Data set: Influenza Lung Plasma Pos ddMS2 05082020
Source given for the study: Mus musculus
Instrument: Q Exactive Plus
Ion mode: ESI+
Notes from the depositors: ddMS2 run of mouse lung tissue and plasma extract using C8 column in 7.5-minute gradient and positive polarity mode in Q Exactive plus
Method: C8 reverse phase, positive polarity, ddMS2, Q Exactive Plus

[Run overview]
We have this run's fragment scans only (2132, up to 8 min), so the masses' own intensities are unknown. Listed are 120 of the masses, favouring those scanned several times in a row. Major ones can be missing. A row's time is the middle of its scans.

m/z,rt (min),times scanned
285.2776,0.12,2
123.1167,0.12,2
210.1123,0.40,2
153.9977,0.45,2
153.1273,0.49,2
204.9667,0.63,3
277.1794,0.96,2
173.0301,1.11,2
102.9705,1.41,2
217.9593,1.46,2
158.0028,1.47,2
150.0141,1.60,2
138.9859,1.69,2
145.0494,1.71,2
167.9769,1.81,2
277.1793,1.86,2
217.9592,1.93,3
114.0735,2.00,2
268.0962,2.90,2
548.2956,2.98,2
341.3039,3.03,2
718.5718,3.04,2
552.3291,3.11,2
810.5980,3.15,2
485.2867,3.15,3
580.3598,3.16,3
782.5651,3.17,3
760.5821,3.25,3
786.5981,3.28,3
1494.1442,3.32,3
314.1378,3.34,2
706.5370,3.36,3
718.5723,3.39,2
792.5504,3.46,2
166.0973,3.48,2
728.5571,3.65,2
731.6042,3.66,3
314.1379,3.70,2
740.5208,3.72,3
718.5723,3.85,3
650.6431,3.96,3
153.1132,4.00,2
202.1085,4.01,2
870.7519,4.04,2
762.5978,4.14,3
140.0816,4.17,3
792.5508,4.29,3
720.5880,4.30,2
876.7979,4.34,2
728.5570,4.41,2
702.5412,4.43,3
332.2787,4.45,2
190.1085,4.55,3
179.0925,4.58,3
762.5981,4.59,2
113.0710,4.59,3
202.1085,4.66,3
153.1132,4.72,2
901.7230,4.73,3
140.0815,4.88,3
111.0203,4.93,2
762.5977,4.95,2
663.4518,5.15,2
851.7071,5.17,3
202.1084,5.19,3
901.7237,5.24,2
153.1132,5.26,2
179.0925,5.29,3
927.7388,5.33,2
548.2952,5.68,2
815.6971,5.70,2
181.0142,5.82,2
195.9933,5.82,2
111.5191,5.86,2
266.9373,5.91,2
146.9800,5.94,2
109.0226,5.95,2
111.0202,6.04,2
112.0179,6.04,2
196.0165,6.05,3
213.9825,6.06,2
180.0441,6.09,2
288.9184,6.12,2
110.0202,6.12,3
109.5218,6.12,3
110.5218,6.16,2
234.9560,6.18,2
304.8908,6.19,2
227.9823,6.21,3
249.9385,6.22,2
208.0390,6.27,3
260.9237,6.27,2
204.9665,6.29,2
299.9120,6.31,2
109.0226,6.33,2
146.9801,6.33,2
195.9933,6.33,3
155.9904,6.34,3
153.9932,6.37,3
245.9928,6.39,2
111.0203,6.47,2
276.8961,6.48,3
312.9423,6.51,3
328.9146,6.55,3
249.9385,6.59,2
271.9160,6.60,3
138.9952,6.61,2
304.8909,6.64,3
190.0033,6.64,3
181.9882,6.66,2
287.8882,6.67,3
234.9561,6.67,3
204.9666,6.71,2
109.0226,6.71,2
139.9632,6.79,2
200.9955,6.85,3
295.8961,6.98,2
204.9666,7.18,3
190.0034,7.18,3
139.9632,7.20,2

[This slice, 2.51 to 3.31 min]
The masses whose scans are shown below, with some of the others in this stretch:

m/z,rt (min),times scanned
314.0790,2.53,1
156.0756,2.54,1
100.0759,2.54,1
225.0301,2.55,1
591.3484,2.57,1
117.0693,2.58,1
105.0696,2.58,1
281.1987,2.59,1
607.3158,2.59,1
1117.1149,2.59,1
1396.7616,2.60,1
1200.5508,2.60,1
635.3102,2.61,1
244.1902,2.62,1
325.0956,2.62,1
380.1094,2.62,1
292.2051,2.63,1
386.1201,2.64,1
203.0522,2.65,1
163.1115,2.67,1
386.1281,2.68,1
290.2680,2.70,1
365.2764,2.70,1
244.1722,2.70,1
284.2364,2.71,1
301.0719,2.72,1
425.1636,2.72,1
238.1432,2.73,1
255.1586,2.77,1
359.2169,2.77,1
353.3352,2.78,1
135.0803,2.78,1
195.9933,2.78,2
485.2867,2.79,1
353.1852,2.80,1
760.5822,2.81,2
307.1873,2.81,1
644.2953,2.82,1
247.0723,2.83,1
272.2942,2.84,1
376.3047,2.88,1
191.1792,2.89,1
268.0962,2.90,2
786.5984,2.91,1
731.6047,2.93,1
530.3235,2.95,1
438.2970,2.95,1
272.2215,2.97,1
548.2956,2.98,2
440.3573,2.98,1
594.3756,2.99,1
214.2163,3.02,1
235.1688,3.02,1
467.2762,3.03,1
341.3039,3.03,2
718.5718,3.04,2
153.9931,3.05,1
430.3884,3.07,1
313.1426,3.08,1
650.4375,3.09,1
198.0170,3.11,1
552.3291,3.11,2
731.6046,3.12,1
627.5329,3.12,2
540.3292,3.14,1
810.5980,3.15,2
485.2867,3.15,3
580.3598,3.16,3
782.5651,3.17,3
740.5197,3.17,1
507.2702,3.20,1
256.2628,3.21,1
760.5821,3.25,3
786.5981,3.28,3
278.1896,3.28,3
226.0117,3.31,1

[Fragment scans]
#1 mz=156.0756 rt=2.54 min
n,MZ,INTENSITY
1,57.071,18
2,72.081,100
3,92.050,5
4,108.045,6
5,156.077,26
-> Fragments with one fitting formula: 108.045 C6H6NO+, 72.081 C4H10N+, 57.071 C4H9+. Formula: undetermined. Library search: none.

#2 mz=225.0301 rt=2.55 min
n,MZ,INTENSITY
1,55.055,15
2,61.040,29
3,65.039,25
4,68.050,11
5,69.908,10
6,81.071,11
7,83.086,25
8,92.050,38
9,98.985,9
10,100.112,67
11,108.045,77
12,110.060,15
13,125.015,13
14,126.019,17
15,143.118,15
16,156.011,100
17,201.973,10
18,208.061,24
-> Tentative composition C7H10N2NaO3S+. The call may need more than this one scan. Confidence 0.72.
Structure candidates for C7H10N2O3S [M+Na]+, most likely first: 0.13 4-amino-N-methoxybenzenesulfonamide, CONS(=O)(=O)c1ccc(N)cc1; 0.09 4-amino-N-hydroxy-N-methylbenzenesulfonamide, CN(O)S(=O)(=O)c1ccc(N)cc1; 0.78 other
Annotated peaks: 55.055 C4H7+; 65.039 C5H5+; 68.050 C4H6N+; 81.071 C6H9+; 92.050 C6H6N+; 108.045 C6H6NO+; 110.060 C6H8NO+; 125.015 C3H6N2NaS+; 126.019 C5H4NO3+; 156.011 C6H6NO2S+

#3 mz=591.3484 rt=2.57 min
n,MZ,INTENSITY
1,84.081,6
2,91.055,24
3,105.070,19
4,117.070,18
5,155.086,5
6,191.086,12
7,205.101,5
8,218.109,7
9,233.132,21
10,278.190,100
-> Fragments with one fitting formula: 155.086 C12H11+, 117.070 C9H9+, 105.070 C8H9+, 91.055 C7H7+, 84.081 C5H10N+. Commonly read as 91.055 (benzyl or tropylium), though other structures fit. Formula: undetermined. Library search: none.

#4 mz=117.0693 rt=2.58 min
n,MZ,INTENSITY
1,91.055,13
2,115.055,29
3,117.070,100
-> Composition C9H9+; not identified further.

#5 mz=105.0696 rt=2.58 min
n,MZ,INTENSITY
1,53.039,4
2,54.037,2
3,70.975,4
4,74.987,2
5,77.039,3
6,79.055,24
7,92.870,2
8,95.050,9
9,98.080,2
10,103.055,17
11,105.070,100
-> Composition C8H9+; not identified further. May be an in-source fragment. Confidence 1.00.
Annotated peaks: 53.039 C4H5+; 77.039 C6H5+; 79.055 C6H7+; 105.070 C8H9+ (precursor)

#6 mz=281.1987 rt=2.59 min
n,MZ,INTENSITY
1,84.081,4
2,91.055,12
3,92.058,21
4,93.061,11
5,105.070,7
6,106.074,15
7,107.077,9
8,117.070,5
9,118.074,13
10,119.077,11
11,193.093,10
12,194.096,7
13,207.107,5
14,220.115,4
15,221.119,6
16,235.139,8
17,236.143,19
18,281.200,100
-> Losses from the precursor: C2H7N to 236.143. Fragments with one fitting formula: 117.070 C9H9+, 105.070 C8H9+, 91.055 C7H7+, 84.081 C5H10N+. Commonly read as 91.055 (benzyl or tropylium), 84.081 (lysine or pipecolate immonium), though other structures fit. Formula: undetermined. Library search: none.

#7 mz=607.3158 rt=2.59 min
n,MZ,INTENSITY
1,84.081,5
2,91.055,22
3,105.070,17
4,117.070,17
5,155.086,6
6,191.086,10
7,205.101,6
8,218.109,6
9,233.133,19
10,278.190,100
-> Fragments with one fitting formula: 155.086 C12H11+, 117.070 C9H9+, 105.070 C8H9+, 91.055 C7H7+, 84.081 C5H10N+. Commonly read as 91.055 (benzyl or tropylium), though other structures fit. Ranked ion formulas (unconfirmed): C38H43N2O5+ 0.18. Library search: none.

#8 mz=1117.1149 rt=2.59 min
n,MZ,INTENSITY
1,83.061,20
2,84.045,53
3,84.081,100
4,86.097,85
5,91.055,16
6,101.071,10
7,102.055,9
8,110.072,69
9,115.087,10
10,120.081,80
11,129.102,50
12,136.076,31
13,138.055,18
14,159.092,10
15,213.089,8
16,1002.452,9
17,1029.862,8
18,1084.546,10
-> Fragments with one fitting formula: 120.081 C8H10N+, 115.087 C5H11N2O+, 110.072 C5H8N3+, 102.055 C4H8NO2+, 101.071 C4H9N2O+, 91.055 C7H7+, 86.097 C5H12N+, 84.081 C5H10N+, 84.045 C4H6NO+, 83.061 C4H7N2+. Commonly read as 120.081 (phenylalanine immonium), 110.072 (histidine immonium), 91.055 (benzyl or tropylium), though other structures fit. Formula: undetermined. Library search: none.

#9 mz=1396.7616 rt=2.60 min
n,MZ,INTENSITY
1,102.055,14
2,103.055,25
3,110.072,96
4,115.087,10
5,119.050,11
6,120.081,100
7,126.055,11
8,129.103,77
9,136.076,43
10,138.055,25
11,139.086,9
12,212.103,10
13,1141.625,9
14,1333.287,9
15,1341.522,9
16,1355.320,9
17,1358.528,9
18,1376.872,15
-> Fragments with one fitting formula: 138.055 C7H8NO2+, 129.103 C6H13N2O+, 120.081 C8H10N+, 115.087 C5H11N2O+, 110.072 C5H8N3+, 103.055 C8H7+, 102.055 C4H8NO2+. Commonly read as 120.081 (phenylalanine immonium), 110.072 (histidine immonium), though other structures fit. Formula: undetermined. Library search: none.

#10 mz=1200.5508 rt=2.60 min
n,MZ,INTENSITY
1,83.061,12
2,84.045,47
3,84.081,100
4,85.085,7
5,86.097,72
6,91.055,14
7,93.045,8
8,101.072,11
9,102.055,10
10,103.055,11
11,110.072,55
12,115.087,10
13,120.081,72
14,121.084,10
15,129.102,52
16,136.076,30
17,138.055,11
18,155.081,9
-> Fragments with one fitting formula: 136.076 C8H10NO+, 129.102 C6H13N2O+, 120.081 C8H10N+, 115.087 C5H11N2O+, 110.072 C5H8N3+, 103.055 C8H7+, 102.055 C4H8NO2+, 101.072 C4H9N2O+, 93.045 C5H5N2+, 91.055 C7H7+, 86.097 C5H12N+, 84.081 C5H10N+, 84.045 C4H6NO+, 83.061 C4H7N2+. Commonly read as 136.076 (tyrosine immonium), 120.081 (phenylalanine immonium), 110.072 (histidine immonium), though other structures fit. Formula: undetermined. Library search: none.

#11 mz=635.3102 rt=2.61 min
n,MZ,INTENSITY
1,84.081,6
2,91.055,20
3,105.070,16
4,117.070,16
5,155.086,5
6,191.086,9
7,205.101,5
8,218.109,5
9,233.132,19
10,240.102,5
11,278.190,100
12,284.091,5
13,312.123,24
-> Fragments with one fitting formula: 117.070 C9H9+, 105.070 C8H9+, 91.055 C7H7+, 84.081 C5H10N+. Commonly read as 91.055 (benzyl or tropylium), though other structures fit. Formula: undetermined. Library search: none.

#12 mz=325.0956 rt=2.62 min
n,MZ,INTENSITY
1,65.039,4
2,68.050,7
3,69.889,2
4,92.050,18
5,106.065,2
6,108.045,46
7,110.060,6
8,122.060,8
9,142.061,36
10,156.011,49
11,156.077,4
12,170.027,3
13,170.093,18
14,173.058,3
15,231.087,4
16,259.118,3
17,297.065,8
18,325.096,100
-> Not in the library, but it fragments like sulfacytine (CCn1ccc(NS(=O)(=O)c2ccc(N)cc2)nc1=O) offset by +30.0106 = +CH2O. Formula C13H16N4O4S, [M+H]+. The formula is firmer than the structure.
Annotated peaks: 65.039 C5H5+; 68.050 C4H6N+; 92.050 C6H6N+; 108.045 C6H6NO+; 110.060 C6H8NO+; 122.060 C7H8NO+; 142.061 C5H8N3O2+; 156.011 C6H6NO2S+; 170.093 C7H12N3O2+; 325.096 C13H17N4O4S+ (precursor)

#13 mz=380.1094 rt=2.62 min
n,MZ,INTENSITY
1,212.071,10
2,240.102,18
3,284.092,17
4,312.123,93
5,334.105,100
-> Losses from the precursor: CH2O2 to 334.105. Ranked ion formulas (unconfirmed): C19H17F3NO4+ 0.70; C19H19NNaO6+ 0.26. If right, neutral C19H16F3NO4, [M+H]+. Assuming C19H17F3NO4+: assigned ions: 334.105 C18H15F3NO2+, 284.092 C16H14NO4+, 240.102 C15H14NO2+, 212.071 C13H10NO2+. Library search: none.

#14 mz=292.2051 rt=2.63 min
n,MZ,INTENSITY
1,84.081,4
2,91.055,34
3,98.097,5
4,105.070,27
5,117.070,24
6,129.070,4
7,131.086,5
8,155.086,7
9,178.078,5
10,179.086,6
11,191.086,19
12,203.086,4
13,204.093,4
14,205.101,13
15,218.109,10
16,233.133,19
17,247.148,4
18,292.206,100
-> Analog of Maprotiline (CNCCCC12CCC(c3ccccc31)c1ccccc12); mass difference +14.0157, +CH2. Formula C21H25N, [M+H]+. Probably one more CH2 (methylated form or homolog); the site is not known.
Annotated peaks: 84.081 C5H10N+; 91.055 C7H7+; 98.097 C6H12N+; 105.070 C8H9+; 117.070 C9H9+; 129.070 C10H9+; 131.086 C10H11+; 155.086 C12H11+; 178.078 C14H10+•; 179.086 C14H11+; 191.086 C15H11+; 204.093 C16H12+•; 205.101 C16H13+; 218.109 C17H14+•; 233.133 C18H17+; 292.206 C21H26N+ (precursor)

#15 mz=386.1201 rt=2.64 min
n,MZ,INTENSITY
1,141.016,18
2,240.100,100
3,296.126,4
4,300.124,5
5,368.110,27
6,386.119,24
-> Ranked ion formulas (unconfirmed): C18H21NNaO7+ 0.78. If right, neutral C18H21NO7, [M+Na]+. Assuming C18H21NNaO7+: fragments: 368.110 C18H19NNaO6+, 300.124 C17H18NO4+, 296.126 C16H19NNaO3+, 240.100 C13H15NNaO2+, 141.016 C4H6NaO4+. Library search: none.

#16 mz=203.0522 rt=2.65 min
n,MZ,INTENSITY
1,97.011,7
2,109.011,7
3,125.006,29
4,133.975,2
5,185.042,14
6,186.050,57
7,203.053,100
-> C12H10OS, seen as [M+H]+. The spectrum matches Diphenylsulfoxide, c1ccccc1S(=O)c1ccccc1 (MSI level 2).
Annotated peaks: 97.011 C5H5S+; 109.011 C6H5S+; 125.006 C6H5OS+ from *S(=O)c1ccccc1; 185.042 C12H9S+; 186.050 C12H10S+•; 203.053 C12H11OS+ (precursor)

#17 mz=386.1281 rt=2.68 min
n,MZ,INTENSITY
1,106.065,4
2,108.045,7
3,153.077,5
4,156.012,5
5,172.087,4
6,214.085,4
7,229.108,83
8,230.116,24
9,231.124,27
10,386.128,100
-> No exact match. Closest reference: Sulfapyrazole, Cc1cc(NS(=O)(=O)c2ccc(N)cc2)n(-c2ccccc2)n1 ([M+H]+ 329.1067), shifted by +57.0215 (+C2H3NO). Formula C18H19N5O3S, [M+H]+. The formula is firmer than the structure.
Annotated peaks: 106.065 C7H8N+; 108.045 C6H6NO+; 156.012 C6H6NO2S+; 172.087 C10H10N3+; 229.108 C12H13N4O+; 230.116 C12H14N4O+•; 231.124 C12H15N4O+; 386.128 C18H20N5O3S+ (precursor)

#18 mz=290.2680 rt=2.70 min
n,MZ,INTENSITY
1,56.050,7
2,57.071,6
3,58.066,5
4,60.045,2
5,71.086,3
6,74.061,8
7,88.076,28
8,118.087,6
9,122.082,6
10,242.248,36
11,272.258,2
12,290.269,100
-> Ion C16H36NO3+, likely [M+H]+ of C16H35NO3; structure open. Confidence 0.89.
Structure candidates for C16H35NO3 [M+H]+, most likely first: 0.49 N,N-bis(2-hydroxyethyl)dodecan-1-amine oxide, CCCCCCCCCCCC[N+]([O-])(CCO)CCO; 0.51 other
Annotated peaks: 56.050 C3H6N+; 57.071 C4H9+; 58.066 C3H8N+; 60.045 C2H6NO+; 71.086 C5H11+; 74.061 C3H8NO+; 88.076 C4H10NO+; 118.087 C5H12NO2+; 122.082 C4H12NO3+; 272.258 C16H34NO2+; 290.269 C16H36NO3+ (precursor)

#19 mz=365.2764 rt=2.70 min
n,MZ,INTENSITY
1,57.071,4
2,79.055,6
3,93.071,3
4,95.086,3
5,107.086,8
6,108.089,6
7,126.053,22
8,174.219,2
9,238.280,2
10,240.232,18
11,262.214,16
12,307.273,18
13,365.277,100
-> Lauramidopropyl betaine, CCCCCCCCCCCC(=O)NCCC[N+](C)(C)CC(=O)[O-] or a close isomer (C19H38N2O3, [M+Na]+). Confidence 0.90. Class: Carboxylic acids and derivatives.
Annotated peaks: 57.071 C4H9+; 79.055 C6H7+; 93.071 C7H9+; 95.086 C7H11+; 107.086 C8H11+; 126.053 C4H9NNaO2+; 307.273 C17H36N2NaO+; 365.277 C19H38N2NaO3+ (precursor)

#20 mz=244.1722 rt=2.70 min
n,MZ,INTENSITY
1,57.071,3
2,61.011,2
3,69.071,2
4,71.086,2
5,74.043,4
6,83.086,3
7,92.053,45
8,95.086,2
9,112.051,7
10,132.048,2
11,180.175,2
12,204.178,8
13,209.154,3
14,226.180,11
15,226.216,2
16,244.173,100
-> Fragments with one fitting formula: 83.086 C6H11+, 71.086 C5H11+, 57.071 C4H9+. Ranked ion formulas (unconfirmed): C13H26NOS+ 0.34. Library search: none.

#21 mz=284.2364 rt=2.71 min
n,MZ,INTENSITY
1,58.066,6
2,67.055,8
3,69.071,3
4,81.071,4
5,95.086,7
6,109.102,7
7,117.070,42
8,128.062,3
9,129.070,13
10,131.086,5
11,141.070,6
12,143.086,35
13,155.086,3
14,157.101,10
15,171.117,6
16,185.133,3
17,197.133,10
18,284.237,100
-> Ion C20H30N+, likely [M+H]+ of C20H29N; structure open. Confidence 0.90.
Structure candidates for C20H29N [M+H]+, most likely first: 0.28 CN(C)CCC=C1c2ccccc2CCC2CCCCC12; 0.72 other
Annotated peaks: 58.066 C3H8N+; 67.055 C5H7+; 69.071 C5H9+; 81.071 C6H9+; 95.086 C7H11+; 109.102 C8H13+; 117.070 C9H9+; 129.070 C10H9+; 131.086 C10H11+; 141.070 C11H9+; 143.086 C11H11+; 155.086 C12H11+; 157.101 C12H13+; 171.117 C13H15+; 185.133 C14H17+; 197.133 C15H17+; 284.237 C20H30N+ (precursor)

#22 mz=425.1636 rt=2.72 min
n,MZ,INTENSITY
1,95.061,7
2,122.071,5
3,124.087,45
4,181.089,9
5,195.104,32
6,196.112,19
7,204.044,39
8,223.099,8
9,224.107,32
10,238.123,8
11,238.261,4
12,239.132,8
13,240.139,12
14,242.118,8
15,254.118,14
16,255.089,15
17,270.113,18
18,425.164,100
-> Ranked ion formulas (unconfirmed): C22H25N4O3S+ 0.57. If right, neutral C22H24N4O3S, [M+H]+. Assuming C22H25N4O3S+: fragments: 255.089 C13H11N4O2+, 254.118 C16H16NO2+, 242.118 C15H16NO2+, 223.099 C13H11N4+, 124.087 C6H10N3+, 122.071 C6H8N3+, 95.061 C5H7N2+. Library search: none.

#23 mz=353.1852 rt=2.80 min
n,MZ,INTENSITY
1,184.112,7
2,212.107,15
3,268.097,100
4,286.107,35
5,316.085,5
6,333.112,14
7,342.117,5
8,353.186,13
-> Composition C21H25N2O3+; not identified further.

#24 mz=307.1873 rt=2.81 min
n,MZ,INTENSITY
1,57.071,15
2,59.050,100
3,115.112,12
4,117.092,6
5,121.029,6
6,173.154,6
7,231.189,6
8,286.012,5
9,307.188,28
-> Fragments with one fitting formula: 117.092 C6H13O2+, 115.112 C7H15O+, 59.050 C3H7O+, 57.071 C4H9+. Ranked ion formulas (unconfirmed): C16H28NaO4+ 0.09. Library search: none.

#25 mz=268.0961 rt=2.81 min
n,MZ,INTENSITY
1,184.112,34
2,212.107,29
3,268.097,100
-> Composition C16H14NO3+; not identified further. Confidence 0.96.
Annotated peaks: 184.112 C13H14N+; 212.107 C14H14NO+; 268.097 C16H14NO3+ (precursor)

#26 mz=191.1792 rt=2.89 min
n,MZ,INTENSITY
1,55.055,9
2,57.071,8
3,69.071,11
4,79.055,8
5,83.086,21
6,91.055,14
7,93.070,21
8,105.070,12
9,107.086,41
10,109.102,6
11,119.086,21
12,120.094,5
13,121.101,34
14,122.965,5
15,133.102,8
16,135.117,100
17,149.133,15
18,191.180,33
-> Composition C14H23+; not identified further. Confidence 1.00.
Annotated peaks: 55.055 C4H7+; 57.071 C4H9+; 69.071 C5H9+; 79.055 C6H7+; 83.086 C6H11+; 91.055 C7H7+; 93.070 C7H9+; 105.070 C8H9+; 107.086 C8H11+; 109.102 C8H13+; 119.086 C9H11+; 121.101 C9H13+; 133.102 C10H13+; 135.117 C10H15+; 149.133 C11H17+; 191.180 C14H23+ (precursor)

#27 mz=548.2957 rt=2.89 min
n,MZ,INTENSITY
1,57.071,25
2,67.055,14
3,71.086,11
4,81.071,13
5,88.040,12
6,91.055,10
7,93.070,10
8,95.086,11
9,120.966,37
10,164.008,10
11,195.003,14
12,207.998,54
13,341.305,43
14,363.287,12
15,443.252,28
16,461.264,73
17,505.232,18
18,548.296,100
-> [M+Na]+ of LPS 18:0, C24H48NO9P. Confidence 0.90.
Annotated peaks: 57.071 C4H9+; 67.055 C5H7+; 71.086 C5H11+; 81.071 C6H9+; 88.040 C3H6NO2+; 91.055 C7H7+; 93.070 C7H9+; 95.086 C7H11+; 164.008 C2H8NNaO4P+; 195.003 C3H9NaO6P+; 207.998 C3H8NNaO6P+; 363.287 C21H40NaO3+; 461.264 C21H43NaO7P+; 548.296 C24H48NNaO9P+ (precursor)

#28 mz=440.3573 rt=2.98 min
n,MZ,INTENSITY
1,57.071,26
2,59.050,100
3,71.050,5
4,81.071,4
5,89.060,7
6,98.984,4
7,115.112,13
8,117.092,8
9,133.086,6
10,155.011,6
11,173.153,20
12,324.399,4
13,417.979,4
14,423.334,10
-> Ion C22H50NO7+, likely [M+NH4]+ of C22H46O7; structure open. Confidence 0.96. Class: Organooxygen compounds.
Structure candidates for C22H46O7 [M+NH4]+, most likely first: 0.44 CCCCOCC(C)OCC(C)OCC(C)OCC(C)OCC(C)OCC(C)O; 0.14 CCCCOC(C)COC(C)COC(C)COC(C)COC(C)COC(C)CO; 0.05 CC(C)COC(C)COC(C)COC(C)COC(C)COC(C)COC(C)CO; 0.37 other
Annotated peaks: 57.071 C4H9+; 59.050 C3H7O+; 71.050 C4H7O+; 81.071 C6H9+; 89.060 C4H9O2+; 115.112 C7H15O+; 117.092 C6H13O2+; 133.086 C6H13O3+; 173.153 C10H21O2+; 423.334 C22H47O7+

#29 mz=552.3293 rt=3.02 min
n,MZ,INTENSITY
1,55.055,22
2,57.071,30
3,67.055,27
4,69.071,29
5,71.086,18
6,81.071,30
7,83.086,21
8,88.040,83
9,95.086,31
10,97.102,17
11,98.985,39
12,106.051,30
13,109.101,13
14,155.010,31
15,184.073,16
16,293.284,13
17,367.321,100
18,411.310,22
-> Composition C26H51NO9P+; not identified further. Confidence 1.00. Class: Glycerophospholipids.
Annotated peaks: 55.055 C4H7+; 57.071 C4H9+; 67.055 C5H7+; 69.071 C5H9+; 71.086 C5H11+; 81.071 C6H9+; 83.086 C6H11+; 88.040 C3H6NO2+; 95.086 C7H11+; 97.102 C7H13+; 98.985 H4O4P+; 106.051 C3H8NO3+; 109.101 C8H13+; 155.010 C3H8O5P+; 184.073 C5H15NO4P+; 293.284 C20H37O+; 367.321 C23H43O3+

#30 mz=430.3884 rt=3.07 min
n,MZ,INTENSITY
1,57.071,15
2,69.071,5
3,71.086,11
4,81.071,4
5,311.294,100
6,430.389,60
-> Composition C25H52NO4+; not identified further. Confidence 0.93.
Annotated peaks: 57.071 C4H9+; 69.071 C5H9+; 71.086 C5H11+; 81.071 C6H9+; 311.294 C20H39O2+; 430.389 C25H52NO4+ (precursor)

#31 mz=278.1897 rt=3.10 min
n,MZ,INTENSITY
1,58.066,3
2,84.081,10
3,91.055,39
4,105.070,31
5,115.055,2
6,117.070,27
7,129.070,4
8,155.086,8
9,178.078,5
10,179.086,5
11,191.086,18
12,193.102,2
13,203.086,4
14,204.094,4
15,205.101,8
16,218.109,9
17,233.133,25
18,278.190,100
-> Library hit: Amitriptyline; C20H23N; [M+H]+; CN(C)CCC=C1c2ccccc2CCc2ccccc21.
Annotated peaks: 58.066 C3H8N+ dimethyliminium; 84.081 C5H10N+; 91.055 C7H7+ benzyl/tropylium; 105.070 C8H9+; 115.055 C9H7+; 117.070 C9H9+; 129.070 C10H9+; 155.086 C12H11+; 178.078 C14H10+•; 179.086 C14H11+; 191.086 C15H11+; 193.102 C15H13+; 205.101 C16H13+ from *C=C1c2ccccc2CCc2ccccc21; 218.109 C17H14+•; 233.133 C18H17+; 278.190 C20H24N+ (precursor)

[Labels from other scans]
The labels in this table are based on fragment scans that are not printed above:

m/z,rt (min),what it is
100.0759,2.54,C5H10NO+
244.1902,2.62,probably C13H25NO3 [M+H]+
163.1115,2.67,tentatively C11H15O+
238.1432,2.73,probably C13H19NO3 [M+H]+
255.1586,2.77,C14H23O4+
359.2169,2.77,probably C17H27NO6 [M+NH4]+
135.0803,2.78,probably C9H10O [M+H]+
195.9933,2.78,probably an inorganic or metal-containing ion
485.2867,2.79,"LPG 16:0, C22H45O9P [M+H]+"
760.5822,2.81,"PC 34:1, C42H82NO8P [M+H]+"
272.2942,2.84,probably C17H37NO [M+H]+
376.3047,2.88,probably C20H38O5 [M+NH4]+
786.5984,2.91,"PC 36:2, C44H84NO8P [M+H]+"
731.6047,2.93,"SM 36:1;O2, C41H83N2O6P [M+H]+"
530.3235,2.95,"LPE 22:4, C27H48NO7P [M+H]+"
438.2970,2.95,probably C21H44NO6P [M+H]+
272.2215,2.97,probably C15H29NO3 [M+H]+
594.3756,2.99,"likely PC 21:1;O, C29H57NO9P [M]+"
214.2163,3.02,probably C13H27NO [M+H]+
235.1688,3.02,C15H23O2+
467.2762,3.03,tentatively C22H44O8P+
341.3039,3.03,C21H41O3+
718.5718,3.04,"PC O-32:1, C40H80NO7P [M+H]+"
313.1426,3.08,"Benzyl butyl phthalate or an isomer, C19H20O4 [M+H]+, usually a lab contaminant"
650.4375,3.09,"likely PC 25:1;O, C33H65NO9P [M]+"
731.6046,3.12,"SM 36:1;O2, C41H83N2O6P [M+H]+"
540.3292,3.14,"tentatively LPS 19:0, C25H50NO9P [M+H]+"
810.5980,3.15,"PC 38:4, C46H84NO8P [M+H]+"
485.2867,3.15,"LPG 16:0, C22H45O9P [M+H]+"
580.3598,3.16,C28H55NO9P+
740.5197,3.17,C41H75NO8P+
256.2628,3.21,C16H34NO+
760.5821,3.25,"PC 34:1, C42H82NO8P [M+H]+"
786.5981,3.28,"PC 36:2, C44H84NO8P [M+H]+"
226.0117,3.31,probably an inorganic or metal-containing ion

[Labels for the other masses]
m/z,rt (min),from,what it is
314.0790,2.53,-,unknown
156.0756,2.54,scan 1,unknown
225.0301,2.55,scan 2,tentatively C7H10N2NaO3S+
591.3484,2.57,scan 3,unknown
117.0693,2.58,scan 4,probably C9H9+
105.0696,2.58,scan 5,C8H9+
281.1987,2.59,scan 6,unknown
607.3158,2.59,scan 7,unknown
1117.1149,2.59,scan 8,unknown
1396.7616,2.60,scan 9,unknown
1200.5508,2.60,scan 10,unknown
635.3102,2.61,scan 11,unknown
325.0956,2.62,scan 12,probably C13H16N4O4S [M+H]+
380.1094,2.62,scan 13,unknown
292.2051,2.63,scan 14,probably C21H25N [M+H]+
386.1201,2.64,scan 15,unknown
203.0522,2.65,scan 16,"putatively Diphenylsulfoxide, C12H10OS [M+H]+, usually a lab contaminant"
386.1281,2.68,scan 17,probably C18H19N5O3S [M+H]+
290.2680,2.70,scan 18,probably C16H35NO3 [M+H]+
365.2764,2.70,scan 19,"Lauramidopropyl betaine or an isomer, C19H38N2O3 [M+Na]+, usually a lab contaminant"
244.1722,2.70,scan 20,unknown
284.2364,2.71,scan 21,probably C20H29N [M+H]+
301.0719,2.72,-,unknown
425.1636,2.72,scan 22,unknown
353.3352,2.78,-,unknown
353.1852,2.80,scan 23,probably C21H25N2O3+
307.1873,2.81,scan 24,unknown
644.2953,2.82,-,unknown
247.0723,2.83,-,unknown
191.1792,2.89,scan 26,C14H23+
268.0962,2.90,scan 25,C16H14NO3+
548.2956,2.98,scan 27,"LPS 18:0, C24H48NO9P [M+Na]+"
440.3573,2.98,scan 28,probably C22H46O7 [M+NH4]+
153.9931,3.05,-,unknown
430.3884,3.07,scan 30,C25H52NO4+
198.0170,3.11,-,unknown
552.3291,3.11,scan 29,C26H51NO9P+
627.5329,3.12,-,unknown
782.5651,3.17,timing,probably [M+Na]+ of the molecule that gives 760.5821 (PC 34:1)
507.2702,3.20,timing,probably [M+Na]+ of the molecule that gives 485.2867 (LPG 16:0)
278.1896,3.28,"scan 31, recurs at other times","putatively Amitriptyline, C20H23N [M+H]+ (perhaps background, or a peak's tail)"

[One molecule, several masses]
- At 3.15 min, 2 masses probably come from one molecule, LPG 16:0 (C22H45O9P): 485.2867 [M+H]+ and 507.2702 [M+Na]+.
- At 3.25 min, 2 masses probably come from one molecule, PC 34:1 (C42H82NO8P): 760.5821 [M+H]+ and 782.5651 [M+Na]+.